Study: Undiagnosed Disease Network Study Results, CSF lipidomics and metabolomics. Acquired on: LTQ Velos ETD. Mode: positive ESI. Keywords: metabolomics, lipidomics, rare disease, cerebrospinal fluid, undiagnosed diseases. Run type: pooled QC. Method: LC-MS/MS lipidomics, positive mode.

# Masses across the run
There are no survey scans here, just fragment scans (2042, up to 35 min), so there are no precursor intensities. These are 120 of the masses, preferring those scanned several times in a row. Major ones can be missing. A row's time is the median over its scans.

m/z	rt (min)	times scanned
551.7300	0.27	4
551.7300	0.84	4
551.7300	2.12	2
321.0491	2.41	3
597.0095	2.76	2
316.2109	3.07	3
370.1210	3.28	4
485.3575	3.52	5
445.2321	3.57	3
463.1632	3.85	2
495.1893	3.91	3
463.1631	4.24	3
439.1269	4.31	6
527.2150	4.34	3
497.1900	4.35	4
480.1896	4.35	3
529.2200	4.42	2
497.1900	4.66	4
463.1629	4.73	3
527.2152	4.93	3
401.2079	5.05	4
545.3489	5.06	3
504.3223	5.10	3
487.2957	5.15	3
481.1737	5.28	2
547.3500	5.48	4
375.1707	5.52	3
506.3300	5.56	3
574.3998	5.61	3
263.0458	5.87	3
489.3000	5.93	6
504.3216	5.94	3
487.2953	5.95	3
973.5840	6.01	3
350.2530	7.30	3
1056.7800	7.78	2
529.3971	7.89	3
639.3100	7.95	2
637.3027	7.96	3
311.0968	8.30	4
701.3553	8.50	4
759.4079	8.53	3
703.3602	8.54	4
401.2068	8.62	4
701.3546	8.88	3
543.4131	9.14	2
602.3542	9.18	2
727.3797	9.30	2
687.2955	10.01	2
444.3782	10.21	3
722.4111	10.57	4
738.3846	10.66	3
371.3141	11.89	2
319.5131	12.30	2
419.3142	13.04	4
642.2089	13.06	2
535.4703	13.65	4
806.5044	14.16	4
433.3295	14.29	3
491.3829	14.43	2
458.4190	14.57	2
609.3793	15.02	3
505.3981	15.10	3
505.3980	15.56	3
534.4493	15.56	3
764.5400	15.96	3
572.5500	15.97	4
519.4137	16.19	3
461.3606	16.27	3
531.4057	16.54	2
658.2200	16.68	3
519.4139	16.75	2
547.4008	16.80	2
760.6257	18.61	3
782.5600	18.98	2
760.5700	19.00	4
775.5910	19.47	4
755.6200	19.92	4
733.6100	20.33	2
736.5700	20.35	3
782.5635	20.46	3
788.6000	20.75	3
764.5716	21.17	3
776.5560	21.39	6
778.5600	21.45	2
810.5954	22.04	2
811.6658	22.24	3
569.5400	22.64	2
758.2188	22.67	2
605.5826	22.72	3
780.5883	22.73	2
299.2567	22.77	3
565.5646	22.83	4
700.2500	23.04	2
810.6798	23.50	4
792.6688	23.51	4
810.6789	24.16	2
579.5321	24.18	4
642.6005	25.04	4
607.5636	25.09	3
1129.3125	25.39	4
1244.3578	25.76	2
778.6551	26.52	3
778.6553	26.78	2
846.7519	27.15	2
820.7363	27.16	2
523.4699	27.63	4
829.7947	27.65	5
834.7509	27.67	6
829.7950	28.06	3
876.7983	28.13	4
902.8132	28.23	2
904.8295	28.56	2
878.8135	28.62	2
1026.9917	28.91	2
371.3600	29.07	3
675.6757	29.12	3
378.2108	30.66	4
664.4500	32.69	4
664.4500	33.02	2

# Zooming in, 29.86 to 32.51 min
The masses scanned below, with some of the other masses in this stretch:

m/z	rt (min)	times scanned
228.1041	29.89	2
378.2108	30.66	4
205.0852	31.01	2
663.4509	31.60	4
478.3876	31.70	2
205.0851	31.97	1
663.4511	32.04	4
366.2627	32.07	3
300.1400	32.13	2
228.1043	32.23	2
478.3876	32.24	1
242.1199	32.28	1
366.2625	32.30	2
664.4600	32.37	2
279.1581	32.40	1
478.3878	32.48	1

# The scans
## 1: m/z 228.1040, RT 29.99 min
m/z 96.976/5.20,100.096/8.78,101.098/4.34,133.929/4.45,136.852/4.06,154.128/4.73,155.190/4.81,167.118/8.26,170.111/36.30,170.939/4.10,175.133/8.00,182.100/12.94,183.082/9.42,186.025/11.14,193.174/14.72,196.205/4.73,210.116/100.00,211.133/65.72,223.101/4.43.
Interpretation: Neutral losses: CH2O2 to 182.100. Small ions: 167.118 C9H15N2O+. Formula: undetermined. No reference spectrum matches.

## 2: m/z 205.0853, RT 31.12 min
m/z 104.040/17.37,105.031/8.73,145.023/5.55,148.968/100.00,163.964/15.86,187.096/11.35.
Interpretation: Ion formula C12H13O3+; adduct and structure open. This scan alone may not settle the call. Much of the strong signal is not assigned to this ion.

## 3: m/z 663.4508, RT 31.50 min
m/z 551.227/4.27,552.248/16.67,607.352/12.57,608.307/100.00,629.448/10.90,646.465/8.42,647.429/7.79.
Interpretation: Ion formula C42H64O4P+; adduct and structure open. This scan alone may not settle the call. Much of the strong signal is not assigned to this ion.

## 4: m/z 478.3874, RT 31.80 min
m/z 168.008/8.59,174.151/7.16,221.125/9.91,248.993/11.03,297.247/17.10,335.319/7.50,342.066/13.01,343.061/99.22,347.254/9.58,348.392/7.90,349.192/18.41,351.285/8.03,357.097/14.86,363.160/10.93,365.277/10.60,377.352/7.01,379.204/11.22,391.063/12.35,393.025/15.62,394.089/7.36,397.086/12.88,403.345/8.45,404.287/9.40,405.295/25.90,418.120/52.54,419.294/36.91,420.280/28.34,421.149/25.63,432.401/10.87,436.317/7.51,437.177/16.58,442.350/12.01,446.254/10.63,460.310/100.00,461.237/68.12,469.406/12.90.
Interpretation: Best ion formula, uncertain: C29H52NO4+. Much of the strong signal is not assigned to this ion.

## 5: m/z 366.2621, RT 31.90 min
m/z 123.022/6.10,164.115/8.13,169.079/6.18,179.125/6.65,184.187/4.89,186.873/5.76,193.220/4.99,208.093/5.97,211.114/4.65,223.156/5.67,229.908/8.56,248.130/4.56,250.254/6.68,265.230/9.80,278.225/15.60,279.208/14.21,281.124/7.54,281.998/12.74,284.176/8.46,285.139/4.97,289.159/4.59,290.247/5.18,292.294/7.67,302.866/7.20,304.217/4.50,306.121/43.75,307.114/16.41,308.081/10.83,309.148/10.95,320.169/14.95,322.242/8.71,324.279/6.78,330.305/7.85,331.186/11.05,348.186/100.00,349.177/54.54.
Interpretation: Best ion formula, uncertain: C21H36NO4+. Much of the strong signal is not assigned to this ion.

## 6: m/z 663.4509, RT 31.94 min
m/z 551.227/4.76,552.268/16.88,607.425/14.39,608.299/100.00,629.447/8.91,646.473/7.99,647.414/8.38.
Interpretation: Ion formula C42H64O4P+; adduct and structure open. This scan alone may not settle the call. Much of the strong signal is not assigned to this ion.

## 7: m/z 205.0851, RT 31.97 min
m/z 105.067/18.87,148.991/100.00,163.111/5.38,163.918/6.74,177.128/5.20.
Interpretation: Ion formula C12H13O3+; adduct and structure open. This scan alone may not settle the call. Much of the strong signal is not assigned to this ion.

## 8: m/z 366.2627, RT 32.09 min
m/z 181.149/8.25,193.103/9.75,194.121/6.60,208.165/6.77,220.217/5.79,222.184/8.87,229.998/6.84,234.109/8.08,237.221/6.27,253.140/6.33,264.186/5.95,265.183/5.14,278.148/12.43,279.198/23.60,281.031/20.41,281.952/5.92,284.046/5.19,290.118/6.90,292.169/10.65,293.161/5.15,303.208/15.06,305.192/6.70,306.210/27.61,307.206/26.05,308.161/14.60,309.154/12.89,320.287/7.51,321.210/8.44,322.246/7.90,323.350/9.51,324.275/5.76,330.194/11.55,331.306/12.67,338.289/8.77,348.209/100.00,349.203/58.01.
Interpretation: Best ion formula, uncertain: C21H36NO4+. Much of the strong signal is not assigned to this ion.

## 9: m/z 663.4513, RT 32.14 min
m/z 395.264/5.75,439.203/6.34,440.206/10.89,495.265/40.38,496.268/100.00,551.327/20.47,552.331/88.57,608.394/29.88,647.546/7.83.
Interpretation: Ion formula C42H64O4P+; adduct and structure open.

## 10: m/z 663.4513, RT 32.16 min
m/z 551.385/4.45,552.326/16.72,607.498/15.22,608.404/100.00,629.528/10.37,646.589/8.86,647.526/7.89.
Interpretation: Ion formula C42H64O4P+; adduct and structure open. This scan alone may not settle the call.

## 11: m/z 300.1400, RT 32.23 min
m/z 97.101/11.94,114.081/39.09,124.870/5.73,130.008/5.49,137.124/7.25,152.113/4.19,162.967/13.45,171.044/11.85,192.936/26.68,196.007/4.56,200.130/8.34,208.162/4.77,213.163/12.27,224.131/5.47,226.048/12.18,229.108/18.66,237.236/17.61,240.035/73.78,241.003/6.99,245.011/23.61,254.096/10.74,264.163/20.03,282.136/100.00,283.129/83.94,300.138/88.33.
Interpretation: Neutral losses: HCl to 264.163. Small ions: 97.101 C7H13+. Formula: undetermined. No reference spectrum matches.

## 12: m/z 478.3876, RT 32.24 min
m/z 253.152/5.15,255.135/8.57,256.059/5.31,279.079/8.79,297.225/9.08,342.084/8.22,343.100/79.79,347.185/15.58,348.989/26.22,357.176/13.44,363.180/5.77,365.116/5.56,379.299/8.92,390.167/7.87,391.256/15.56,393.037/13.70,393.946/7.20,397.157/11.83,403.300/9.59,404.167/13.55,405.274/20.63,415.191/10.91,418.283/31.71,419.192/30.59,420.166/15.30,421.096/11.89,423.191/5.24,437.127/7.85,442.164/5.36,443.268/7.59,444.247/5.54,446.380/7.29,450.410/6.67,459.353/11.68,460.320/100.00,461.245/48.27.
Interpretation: Best ion formula, uncertain: C29H52NO4+. Much of the strong signal is not assigned to this ion.

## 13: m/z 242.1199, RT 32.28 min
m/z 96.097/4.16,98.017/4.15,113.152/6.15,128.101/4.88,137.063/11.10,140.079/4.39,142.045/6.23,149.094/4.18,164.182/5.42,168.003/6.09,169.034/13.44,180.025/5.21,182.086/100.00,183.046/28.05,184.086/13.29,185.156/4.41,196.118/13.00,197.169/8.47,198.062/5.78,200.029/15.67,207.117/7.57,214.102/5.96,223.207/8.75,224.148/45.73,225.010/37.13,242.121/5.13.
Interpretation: Best ion formula, uncertain: C12H20NO2S+. This scan alone may not settle the call. Much of the strong signal is not assigned to this ion.

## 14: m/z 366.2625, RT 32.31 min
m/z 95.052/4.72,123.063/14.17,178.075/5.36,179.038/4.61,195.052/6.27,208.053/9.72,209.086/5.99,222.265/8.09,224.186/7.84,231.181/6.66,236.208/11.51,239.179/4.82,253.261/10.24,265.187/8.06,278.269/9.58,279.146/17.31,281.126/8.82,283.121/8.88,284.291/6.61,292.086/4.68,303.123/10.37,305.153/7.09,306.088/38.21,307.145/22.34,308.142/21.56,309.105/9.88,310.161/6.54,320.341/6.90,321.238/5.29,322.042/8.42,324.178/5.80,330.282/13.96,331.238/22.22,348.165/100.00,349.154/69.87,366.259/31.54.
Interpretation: Best ion formula, uncertain: C21H36NO4+. This scan alone may not settle the call. Much of the strong signal is not assigned to this ion.

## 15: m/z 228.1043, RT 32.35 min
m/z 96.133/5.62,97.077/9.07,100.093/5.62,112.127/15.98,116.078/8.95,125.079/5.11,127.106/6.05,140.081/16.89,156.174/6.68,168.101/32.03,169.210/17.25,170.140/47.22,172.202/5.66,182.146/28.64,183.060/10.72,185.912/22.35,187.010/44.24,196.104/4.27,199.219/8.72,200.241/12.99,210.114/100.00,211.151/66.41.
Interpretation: Formula: undetermined. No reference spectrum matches.

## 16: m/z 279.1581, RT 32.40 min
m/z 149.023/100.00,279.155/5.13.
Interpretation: Ion C16H23O4+, likely [M+H]+ of C16H22O4; structure open. Estimated probability 0.73. Class: Benzene and substituted derivatives.
Ranked candidates for C16H22O4 [M+H]+:
Dibutyl phthalate, CCCCOC(=O)c1ccccc1C(=O)OCCCC, p=0.30
Diisobutyl phthalate, CC(C)COC(=O)c1ccccc1C(=O)OCC(C)C, p=0.09
Octyl hydrogen phthalate, CCCCCCCCOC(=O)c1ccccc1C(=O)O, p=0.07
none of these, p=0.54
Peak formulas, by exact mass:
149.023 C8H5O3+ (loss of C8H18O)

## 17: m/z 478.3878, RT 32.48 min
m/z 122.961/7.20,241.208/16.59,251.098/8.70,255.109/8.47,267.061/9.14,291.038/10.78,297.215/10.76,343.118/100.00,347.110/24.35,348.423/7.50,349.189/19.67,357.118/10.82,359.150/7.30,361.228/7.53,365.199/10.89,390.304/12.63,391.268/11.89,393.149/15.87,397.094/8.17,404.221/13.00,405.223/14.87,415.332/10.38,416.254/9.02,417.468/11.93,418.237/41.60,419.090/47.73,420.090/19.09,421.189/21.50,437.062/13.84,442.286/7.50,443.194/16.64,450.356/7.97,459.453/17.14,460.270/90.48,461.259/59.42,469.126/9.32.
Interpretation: Best ion formula, uncertain: C29H52NO4+. Much of the strong signal is not assigned to this ion.

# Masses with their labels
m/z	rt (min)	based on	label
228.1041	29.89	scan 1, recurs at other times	unknown (perhaps background, or a peak's tail)
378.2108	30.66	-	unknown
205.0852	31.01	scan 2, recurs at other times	probably C12H13O3+ (the spectrum may be mixed) (perhaps background, or a peak's tail)
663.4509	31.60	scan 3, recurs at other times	probably C42H64O4P+ (the spectrum may be mixed) (perhaps background, or a peak's tail)
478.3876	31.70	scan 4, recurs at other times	tentatively C29H52NO4+ (the spectrum may be mixed) (perhaps background, or a peak's tail)
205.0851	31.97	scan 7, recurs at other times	probably C12H13O3+ (the spectrum may be mixed) (perhaps background, or a peak's tail)
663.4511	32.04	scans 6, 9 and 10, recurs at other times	probably C42H64O4P+ (the spectrum may be mixed) (perhaps background, or a peak's tail)
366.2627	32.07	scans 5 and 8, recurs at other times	tentatively C21H36NO4+ (the spectrum may be mixed) (perhaps background, or a peak's tail)
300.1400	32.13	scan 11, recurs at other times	unknown (perhaps background, or a peak's tail)
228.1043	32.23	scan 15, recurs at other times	unknown (perhaps background, or a peak's tail)
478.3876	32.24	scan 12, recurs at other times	tentatively C29H52NO4+ (the spectrum may be mixed) (perhaps background, or a peak's tail)
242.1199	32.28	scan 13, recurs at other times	tentatively C12H20NO2S+ (the spectrum may be mixed) (perhaps background, or a peak's tail)
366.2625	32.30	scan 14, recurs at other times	tentatively C21H36NO4+ (the spectrum may be mixed) (perhaps background, or a peak's tail)
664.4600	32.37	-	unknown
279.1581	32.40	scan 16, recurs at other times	probably C16H22O4 [M+H]+ (perhaps background, or a peak's tail)
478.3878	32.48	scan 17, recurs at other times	tentatively C29H52NO4+ (the spectrum may be mixed) (perhaps background, or a peak's tail)